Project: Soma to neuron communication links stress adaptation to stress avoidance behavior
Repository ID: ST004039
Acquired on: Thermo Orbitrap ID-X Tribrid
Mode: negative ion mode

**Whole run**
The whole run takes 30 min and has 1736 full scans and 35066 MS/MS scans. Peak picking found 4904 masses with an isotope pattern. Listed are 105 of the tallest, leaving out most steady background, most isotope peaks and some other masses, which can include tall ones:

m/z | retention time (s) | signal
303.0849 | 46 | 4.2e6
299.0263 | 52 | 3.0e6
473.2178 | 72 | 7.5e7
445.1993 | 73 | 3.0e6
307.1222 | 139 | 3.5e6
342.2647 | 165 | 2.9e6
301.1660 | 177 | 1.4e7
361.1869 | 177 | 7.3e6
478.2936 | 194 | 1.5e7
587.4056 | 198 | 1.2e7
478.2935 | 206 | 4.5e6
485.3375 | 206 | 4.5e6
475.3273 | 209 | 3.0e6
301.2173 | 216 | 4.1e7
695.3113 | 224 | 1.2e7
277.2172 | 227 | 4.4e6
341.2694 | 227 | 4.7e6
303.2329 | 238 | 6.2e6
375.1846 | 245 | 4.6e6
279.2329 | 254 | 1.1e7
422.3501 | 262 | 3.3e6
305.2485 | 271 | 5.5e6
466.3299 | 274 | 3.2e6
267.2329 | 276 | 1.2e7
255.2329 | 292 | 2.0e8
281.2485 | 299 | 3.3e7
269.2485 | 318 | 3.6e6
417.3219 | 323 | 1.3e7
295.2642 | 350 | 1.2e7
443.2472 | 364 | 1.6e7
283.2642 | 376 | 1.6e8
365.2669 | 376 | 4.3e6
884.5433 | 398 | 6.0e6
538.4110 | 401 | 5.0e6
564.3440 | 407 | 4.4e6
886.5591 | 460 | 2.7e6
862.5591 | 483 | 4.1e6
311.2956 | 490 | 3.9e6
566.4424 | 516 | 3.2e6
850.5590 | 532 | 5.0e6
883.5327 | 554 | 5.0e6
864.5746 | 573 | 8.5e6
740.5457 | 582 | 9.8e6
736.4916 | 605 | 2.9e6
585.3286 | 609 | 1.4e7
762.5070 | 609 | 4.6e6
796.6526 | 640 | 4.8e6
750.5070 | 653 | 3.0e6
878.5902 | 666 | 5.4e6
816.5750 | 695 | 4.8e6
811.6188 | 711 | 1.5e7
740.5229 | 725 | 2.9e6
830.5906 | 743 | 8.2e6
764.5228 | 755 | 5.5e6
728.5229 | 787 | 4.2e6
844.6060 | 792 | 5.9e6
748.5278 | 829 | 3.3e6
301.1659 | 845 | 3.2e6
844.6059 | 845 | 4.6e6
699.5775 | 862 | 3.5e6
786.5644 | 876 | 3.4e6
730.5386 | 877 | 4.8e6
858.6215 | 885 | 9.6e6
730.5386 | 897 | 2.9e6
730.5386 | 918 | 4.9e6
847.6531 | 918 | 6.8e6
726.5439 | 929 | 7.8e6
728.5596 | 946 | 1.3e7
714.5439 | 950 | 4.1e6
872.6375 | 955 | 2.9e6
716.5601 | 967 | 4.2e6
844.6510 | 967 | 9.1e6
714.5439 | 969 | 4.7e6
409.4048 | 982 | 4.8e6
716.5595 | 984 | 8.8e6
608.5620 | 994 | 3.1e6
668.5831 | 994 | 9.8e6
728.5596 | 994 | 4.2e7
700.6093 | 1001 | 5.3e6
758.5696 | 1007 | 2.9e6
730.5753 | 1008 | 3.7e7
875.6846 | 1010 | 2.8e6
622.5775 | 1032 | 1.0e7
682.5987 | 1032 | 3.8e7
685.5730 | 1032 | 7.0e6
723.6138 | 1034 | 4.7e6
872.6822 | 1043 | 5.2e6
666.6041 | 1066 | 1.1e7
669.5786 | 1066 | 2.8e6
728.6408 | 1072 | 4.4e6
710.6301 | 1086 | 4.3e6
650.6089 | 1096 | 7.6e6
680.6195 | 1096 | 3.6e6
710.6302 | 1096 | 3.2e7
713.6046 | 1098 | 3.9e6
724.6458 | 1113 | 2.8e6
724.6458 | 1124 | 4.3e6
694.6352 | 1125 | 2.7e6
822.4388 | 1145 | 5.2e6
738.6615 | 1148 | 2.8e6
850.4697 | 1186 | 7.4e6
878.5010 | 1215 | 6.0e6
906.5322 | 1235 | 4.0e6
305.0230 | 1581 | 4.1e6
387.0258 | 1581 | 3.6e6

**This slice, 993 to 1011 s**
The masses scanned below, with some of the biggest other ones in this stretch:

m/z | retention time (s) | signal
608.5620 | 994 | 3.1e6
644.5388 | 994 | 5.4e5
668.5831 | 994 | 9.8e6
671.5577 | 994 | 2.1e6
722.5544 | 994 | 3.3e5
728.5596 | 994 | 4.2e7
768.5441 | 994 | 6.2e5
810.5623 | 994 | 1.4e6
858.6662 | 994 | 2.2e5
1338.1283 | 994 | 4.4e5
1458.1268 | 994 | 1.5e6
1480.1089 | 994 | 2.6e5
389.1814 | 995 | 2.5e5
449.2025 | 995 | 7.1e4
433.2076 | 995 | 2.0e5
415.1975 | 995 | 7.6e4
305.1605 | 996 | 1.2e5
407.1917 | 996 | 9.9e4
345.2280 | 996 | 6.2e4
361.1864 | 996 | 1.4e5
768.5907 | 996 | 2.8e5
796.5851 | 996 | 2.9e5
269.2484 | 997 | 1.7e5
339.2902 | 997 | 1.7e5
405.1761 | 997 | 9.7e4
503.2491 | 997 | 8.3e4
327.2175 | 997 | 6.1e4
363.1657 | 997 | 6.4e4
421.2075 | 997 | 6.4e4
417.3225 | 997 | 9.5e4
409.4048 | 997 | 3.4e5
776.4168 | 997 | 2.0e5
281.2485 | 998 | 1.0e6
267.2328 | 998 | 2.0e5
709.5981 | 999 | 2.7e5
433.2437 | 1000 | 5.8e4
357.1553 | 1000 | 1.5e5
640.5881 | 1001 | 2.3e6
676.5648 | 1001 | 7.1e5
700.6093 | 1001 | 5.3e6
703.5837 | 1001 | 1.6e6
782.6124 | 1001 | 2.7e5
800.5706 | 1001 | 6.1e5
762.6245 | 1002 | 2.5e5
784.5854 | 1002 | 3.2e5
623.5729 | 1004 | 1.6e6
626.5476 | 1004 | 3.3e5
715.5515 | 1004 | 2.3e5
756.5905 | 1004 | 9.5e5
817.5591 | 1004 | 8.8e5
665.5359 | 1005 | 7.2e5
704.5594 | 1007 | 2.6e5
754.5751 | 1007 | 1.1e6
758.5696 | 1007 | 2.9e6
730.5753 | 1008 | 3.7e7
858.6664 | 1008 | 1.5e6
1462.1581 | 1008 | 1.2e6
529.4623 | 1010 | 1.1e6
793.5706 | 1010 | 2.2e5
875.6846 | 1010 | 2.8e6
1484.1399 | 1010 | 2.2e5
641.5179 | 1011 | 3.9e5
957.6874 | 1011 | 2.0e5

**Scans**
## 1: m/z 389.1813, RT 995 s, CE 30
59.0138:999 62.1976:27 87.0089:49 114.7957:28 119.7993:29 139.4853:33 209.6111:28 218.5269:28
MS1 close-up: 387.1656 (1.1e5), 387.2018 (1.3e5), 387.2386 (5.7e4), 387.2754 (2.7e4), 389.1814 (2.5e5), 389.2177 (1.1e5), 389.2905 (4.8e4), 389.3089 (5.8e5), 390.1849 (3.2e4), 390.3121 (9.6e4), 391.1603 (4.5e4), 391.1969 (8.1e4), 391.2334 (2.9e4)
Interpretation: Tentative composition C18H29O9-. Confidence 0.67. The spectrum may be mixed.
Assigned peaks:
- 87.0089 C3H3O3-
- 59.0138 C2H3O2-

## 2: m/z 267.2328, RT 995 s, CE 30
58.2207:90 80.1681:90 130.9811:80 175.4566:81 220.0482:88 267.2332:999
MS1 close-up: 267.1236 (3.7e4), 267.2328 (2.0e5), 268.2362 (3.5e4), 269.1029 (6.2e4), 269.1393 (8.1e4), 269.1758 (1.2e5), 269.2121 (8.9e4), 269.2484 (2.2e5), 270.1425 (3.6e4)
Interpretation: Composition C17H31O2-; not identified further. May be an in-source fragment.

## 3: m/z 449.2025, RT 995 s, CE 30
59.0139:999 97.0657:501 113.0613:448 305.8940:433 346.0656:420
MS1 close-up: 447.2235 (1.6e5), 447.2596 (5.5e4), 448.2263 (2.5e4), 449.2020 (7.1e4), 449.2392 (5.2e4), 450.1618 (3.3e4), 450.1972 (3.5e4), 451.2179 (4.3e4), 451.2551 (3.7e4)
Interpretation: Tentative composition C20H33O11-. Confidence 0.64.
Assigned peaks:
- 113.0613 C6H9O2-
- 97.0657 C6H9O-
- 59.0139 C2H3O2-

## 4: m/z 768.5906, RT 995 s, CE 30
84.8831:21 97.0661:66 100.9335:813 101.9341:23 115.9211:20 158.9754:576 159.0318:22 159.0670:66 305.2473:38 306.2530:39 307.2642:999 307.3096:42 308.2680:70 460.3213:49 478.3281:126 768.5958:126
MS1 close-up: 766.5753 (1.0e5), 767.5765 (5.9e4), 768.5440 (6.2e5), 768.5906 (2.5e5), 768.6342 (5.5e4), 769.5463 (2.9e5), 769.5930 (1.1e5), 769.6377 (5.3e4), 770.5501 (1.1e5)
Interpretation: Likely formula C44H84NO7P ([M-H]-, ion C44H83NO7P-). Some main peaks are unassigned, so the spectrum may be mixed. The spectrum may be mixed.

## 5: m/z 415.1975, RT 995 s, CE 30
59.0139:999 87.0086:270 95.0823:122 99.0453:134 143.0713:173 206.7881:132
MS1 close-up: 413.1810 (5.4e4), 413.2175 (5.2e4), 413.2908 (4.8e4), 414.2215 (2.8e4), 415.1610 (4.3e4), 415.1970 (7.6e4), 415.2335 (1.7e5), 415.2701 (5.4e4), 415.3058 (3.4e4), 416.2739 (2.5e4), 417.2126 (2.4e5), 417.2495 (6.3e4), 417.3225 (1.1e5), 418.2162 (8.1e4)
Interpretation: Tentative composition C20H31O9-. Confidence 0.71. The spectrum may be mixed.
Assigned peaks:
- 143.0713 C7H11O3-
- 99.0453 C5H7O2-
- 87.0086 C3H3O3-
- 59.0139 C2H3O2-

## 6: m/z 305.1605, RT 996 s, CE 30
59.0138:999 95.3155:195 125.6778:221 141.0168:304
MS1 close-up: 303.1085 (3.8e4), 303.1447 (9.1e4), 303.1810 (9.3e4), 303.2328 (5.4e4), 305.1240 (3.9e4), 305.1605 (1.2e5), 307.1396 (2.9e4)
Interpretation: Tentative composition C14H25O7-. A better scan would help confirm this. Confidence 0.76.
Assigned peaks:
- 59.0138 C2H3O2-

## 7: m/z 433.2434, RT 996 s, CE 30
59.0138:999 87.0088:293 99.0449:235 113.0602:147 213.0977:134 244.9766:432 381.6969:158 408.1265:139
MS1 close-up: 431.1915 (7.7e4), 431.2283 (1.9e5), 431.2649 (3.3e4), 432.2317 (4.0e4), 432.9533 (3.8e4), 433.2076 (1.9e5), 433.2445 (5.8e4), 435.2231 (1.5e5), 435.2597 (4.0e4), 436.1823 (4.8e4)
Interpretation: Tentative composition C21H37O9-. Confidence 0.62. The spectrum may be mixed.
Assigned peaks:
- 213.0977 C7H17O7-
- 113.0602 C6H9O2-
- 99.0449 C5H7O2-
- 87.0088 C3H3O3-
- 59.0138 C2H3O2-

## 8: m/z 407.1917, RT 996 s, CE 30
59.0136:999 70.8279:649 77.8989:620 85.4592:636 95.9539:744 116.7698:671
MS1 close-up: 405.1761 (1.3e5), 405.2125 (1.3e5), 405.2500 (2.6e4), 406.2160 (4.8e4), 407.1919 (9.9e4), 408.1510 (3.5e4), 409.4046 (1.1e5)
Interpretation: Tentative composition C18H31O10-. Some main peaks are unassigned, so the spectrum may be mixed.

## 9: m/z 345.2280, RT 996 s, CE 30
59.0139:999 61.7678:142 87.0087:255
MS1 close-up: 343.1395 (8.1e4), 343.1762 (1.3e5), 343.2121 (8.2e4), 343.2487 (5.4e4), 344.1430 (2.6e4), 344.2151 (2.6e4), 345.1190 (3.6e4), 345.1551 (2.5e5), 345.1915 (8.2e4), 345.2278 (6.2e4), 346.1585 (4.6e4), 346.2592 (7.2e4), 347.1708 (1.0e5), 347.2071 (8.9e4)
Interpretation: Composition C18H33O6-; not identified further. Confidence 0.98. The spectrum may be mixed.
Assigned peaks:
- 87.0087 C3H3O3-
- 59.0139 C2H3O2-

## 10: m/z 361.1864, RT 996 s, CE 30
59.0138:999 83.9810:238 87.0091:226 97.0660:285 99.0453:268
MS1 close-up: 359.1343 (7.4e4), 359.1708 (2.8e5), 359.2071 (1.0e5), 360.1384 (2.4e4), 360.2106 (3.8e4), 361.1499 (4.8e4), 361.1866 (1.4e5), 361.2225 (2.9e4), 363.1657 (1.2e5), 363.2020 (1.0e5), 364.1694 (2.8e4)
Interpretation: Tentative composition C17H29O8-. Confidence 0.62.
Assigned peaks:
- 99.0453 C5H7O2-
- 97.0660 C6H9O-
- 87.0091 C3H3O3-
- 59.0138 C2H3O2-

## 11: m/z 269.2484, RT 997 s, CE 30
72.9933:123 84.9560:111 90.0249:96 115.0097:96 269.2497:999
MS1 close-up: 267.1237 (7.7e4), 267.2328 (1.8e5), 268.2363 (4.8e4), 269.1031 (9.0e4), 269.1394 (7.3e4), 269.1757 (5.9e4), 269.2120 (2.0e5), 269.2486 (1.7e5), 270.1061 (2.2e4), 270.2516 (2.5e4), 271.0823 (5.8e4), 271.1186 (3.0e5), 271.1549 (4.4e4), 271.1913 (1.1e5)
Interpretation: Tentative composition C17H33O2-. May be an in-source fragment. The spectrum may be mixed.

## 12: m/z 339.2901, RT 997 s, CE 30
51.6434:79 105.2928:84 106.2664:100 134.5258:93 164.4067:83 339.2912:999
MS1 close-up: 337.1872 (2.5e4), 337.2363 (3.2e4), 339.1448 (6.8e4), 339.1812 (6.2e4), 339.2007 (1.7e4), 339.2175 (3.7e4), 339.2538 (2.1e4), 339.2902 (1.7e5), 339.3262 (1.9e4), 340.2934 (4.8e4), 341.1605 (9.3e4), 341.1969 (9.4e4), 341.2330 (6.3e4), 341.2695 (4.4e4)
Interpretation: Composition C21H39O3-; not identified further. A better scan would help confirm this. The spectrum may be mixed.

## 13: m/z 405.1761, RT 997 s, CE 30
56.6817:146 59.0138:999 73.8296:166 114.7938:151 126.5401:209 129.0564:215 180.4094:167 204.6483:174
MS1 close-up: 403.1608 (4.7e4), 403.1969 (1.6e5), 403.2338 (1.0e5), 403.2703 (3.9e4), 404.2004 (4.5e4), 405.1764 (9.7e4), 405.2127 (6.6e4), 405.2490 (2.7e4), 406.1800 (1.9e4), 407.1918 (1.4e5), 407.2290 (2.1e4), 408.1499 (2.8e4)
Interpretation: Tentative composition C18H29O10-. A better scan would help confirm this. Confidence 0.85.
Assigned peaks:
- 129.0564 C6H9O3-
- 59.0138 C2H3O2-

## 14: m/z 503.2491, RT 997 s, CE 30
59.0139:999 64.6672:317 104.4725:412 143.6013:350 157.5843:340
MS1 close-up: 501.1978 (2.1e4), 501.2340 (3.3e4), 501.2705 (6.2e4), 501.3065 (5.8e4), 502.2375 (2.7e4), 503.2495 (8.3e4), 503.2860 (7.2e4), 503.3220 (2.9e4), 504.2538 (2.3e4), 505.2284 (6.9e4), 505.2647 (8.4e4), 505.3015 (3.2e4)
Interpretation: Tentative composition C24H39O11-. This ion alone may not settle the call. Some main peaks are unassigned, so the spectrum may be mixed. The spectrum may be mixed.

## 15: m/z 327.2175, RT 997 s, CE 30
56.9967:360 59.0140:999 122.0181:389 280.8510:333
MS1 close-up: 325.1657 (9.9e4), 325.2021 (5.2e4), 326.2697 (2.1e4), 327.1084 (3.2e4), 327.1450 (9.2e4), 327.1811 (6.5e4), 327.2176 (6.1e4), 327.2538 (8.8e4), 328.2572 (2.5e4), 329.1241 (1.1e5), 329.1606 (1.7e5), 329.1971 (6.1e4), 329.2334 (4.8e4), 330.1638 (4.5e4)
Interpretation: Tentative composition C18H31O5-. The spectrum may be mixed.

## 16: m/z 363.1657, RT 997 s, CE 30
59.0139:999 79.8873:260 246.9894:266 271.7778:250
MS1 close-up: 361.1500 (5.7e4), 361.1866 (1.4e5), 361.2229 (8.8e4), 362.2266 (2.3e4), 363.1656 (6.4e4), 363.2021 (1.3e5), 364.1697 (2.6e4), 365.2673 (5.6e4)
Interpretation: Tentative composition C16H27O9-. Confidence 0.64. The spectrum may be mixed.
Assigned peaks:
- 59.0139 C2H3O2-

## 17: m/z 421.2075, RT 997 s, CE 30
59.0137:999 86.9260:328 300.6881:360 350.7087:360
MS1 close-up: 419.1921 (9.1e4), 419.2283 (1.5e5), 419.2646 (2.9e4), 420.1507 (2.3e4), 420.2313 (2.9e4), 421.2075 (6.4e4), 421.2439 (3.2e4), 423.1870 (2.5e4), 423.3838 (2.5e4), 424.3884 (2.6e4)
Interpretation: Tentative composition C19H33O10-. Some main peaks are unassigned, so the spectrum may be mixed.

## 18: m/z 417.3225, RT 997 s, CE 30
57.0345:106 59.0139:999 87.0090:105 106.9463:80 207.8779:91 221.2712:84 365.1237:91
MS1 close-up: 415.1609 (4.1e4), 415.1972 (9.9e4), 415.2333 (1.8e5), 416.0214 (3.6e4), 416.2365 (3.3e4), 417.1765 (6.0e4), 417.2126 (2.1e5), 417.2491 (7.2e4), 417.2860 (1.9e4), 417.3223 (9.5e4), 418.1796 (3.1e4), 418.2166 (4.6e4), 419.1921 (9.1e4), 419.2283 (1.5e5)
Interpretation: Composition C23H45O6-; not identified further. A better scan would help confirm this. Confidence 0.95. The spectrum may be mixed.
Assigned peaks:
- 87.0090 C3H3O3-
- 59.0139 C2H3O2-
- 57.0345 C3H5O-

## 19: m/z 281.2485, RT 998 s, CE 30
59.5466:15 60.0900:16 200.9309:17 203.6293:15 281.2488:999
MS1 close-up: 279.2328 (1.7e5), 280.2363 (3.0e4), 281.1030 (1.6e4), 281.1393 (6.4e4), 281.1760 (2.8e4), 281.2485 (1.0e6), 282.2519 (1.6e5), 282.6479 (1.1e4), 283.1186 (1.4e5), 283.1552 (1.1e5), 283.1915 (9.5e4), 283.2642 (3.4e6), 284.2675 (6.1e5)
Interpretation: Tentative composition C18H33O2-. A better scan would help confirm this.

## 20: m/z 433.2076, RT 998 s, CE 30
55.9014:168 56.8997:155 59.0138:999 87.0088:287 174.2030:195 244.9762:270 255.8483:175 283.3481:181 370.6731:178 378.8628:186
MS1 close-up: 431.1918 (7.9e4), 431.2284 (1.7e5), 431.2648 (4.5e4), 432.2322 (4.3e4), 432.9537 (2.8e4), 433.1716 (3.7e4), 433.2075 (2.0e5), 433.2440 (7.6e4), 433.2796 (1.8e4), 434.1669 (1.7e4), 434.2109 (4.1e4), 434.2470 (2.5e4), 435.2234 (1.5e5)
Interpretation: Tentative composition C20H33O10-. A better scan would help confirm this. Some main peaks are unassigned, so the spectrum may be mixed.

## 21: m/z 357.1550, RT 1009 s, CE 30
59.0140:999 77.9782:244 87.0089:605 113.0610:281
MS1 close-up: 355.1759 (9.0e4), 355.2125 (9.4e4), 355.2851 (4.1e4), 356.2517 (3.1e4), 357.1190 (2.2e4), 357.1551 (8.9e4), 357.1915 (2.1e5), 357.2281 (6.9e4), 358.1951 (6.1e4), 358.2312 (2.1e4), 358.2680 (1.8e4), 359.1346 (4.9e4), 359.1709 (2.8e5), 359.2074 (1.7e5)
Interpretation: Composition C17H25O8-; not identified further. Confidence 0.93.
Assigned peaks:
- 113.0610 C6H9O2-
- 87.0089 C3H3O3-
- 59.0140 C2H3O2-

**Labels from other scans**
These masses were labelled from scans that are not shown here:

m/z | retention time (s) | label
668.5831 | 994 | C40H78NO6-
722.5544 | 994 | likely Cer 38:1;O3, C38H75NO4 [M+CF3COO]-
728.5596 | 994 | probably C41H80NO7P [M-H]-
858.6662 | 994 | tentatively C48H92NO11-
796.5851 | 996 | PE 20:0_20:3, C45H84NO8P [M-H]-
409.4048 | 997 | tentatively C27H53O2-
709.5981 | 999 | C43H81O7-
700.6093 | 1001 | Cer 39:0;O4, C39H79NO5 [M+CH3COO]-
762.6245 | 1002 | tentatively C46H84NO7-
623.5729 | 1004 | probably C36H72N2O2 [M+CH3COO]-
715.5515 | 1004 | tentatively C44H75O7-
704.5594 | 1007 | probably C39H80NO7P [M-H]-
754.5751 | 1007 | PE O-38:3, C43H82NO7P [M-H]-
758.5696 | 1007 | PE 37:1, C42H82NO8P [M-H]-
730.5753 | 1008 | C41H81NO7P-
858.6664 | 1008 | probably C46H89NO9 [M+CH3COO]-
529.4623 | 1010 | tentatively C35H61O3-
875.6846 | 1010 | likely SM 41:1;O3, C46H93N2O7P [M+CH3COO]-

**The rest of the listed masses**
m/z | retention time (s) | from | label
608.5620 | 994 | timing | probably [M-H]- of the molecule that gives 722.5544 (likely Cer 38:1;O3)
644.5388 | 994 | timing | probably [M+Cl]- of the molecule that gives 722.5544 (likely Cer 38:1;O3)
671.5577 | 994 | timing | probably [M+NO3]- of the molecule that gives 722.5544 (likely Cer 38:1;O3)
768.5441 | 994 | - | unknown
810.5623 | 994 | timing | probably [M-H+CH3COONa]- of the molecule that gives 728.5596 (C41H80NO7P)
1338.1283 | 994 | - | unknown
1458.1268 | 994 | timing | probably [2M-H]- of the molecule that gives 728.5596 (C41H80NO7P)
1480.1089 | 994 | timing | probably [2M+Na-2H]- of the molecule that gives 728.5596 (C41H80NO7P)
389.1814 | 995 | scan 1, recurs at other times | tentatively C18H29O9- (the spectrum may be mixed) (perhaps background, or a peak's tail)
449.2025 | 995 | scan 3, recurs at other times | tentatively C20H33O11- (perhaps background, or a peak's tail)
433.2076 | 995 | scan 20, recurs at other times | tentatively C20H33O10- (the spectrum may be mixed) (perhaps background, or a peak's tail)
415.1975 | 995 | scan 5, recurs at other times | tentatively C20H31O9- (the spectrum may be mixed) (perhaps background, or a peak's tail)
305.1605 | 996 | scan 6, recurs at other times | tentatively C14H25O7- (perhaps background, or a peak's tail)
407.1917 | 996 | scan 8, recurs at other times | tentatively C18H31O10- (the spectrum may be mixed) (perhaps background, or a peak's tail)
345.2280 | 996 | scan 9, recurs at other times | C18H33O6- (the spectrum may be mixed) (perhaps background, or a peak's tail)
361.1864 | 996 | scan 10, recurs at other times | tentatively C17H29O8- (perhaps background, or a peak's tail)
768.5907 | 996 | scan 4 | probably C44H84NO7P [M-H]- (the spectrum may be mixed)
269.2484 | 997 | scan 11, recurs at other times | tentatively C17H33O2- (the spectrum may be mixed) (perhaps background, or a peak's tail)
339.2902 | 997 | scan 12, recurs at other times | probably C21H39O3- (the spectrum may be mixed) (perhaps background, or a peak's tail)
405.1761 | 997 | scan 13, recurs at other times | tentatively C18H29O10- (perhaps background, or a peak's tail)
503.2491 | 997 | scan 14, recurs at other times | tentatively C24H39O11- (the spectrum may be mixed) (perhaps background, or a peak's tail)
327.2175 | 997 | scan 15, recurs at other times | tentatively C18H31O5- (the spectrum may be mixed) (perhaps background, or a peak's tail)
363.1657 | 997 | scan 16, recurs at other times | tentatively C16H27O9- (the spectrum may be mixed) (perhaps background, or a peak's tail)
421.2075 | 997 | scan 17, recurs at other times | tentatively C19H33O10- (the spectrum may be mixed) (perhaps background, or a peak's tail)
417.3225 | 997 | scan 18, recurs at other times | probably C23H45O6- (the spectrum may be mixed) (perhaps background, or a peak's tail)
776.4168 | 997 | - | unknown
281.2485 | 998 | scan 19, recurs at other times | tentatively C18H33O2- (perhaps background, or a peak's tail)
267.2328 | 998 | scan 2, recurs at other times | probably C17H31O2- (perhaps background, or a peak's tail)
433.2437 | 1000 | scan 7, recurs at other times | tentatively C21H37O9- (the spectrum may be mixed) (perhaps background, or a peak's tail)
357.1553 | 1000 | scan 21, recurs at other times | C17H25O8- (perhaps background, or a peak's tail)
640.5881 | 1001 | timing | probably [M-H]- of the molecule that gives 700.6093 (Cer 39:0;O4)
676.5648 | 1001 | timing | probably [M+Cl]- of the molecule that gives 700.6093 (Cer 39:0;O4)
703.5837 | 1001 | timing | probably [M+NO3]- of the molecule that gives 700.6093 (Cer 39:0;O4)
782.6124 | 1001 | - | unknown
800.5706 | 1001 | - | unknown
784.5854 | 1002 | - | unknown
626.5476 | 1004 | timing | probably [M+NO3]- of the molecule that gives 623.5729 (C36H72N2O2)
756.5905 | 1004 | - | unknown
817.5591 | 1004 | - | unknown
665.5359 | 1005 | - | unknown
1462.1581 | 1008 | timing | probably [2M-H]- of the molecule that gives 730.5753 (C41H82NO7P)
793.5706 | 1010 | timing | probably [M+NO3]- of the molecule that gives 730.5753 (C41H82NO7P)
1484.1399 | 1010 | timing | probably [2M+Na-2H]- of the molecule that gives 730.5753 (C41H82NO7P)
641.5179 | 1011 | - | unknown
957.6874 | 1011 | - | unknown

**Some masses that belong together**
- At 994 s, 4 masses probably come from one molecule, likely Cer 38:1;O3 (C38H75NO4): 722.5544 [M+CF3COO]-, 608.5620 [M-H]-, 644.5388 [M+Cl]- and 671.5577 [M+NO3]-.
- At 994 s, 4 masses probably come from one molecule, C41H80NO7P: 728.5596 [M-H]-, 810.5623 [M-H+CH3COONa]-, 1458.1268 [2M-H]- and 1480.1089 [2M+Na-2H]-.
- At 1001 s, 4 masses probably come from one molecule, Cer 39:0;O4 (C39H79NO5): 700.6093 [M+CH3COO]-, 640.5881 [M-H]-, 676.5648 [M+Cl]- and 703.5837 [M+NO3]-.
- At 1004 s, 2 masses probably come from one molecule, C36H72N2O2: 623.5729 [M+CH3COO]- and 626.5476 [M+NO3]-.
- At 1008 s, 4 masses probably come from one molecule, C41H82NO7P: 730.5753 [M-H]-, 793.5706 [M+NO3]-, 1462.1581 [2M-H]- and 1484.1399 [2M+Na-2H]-.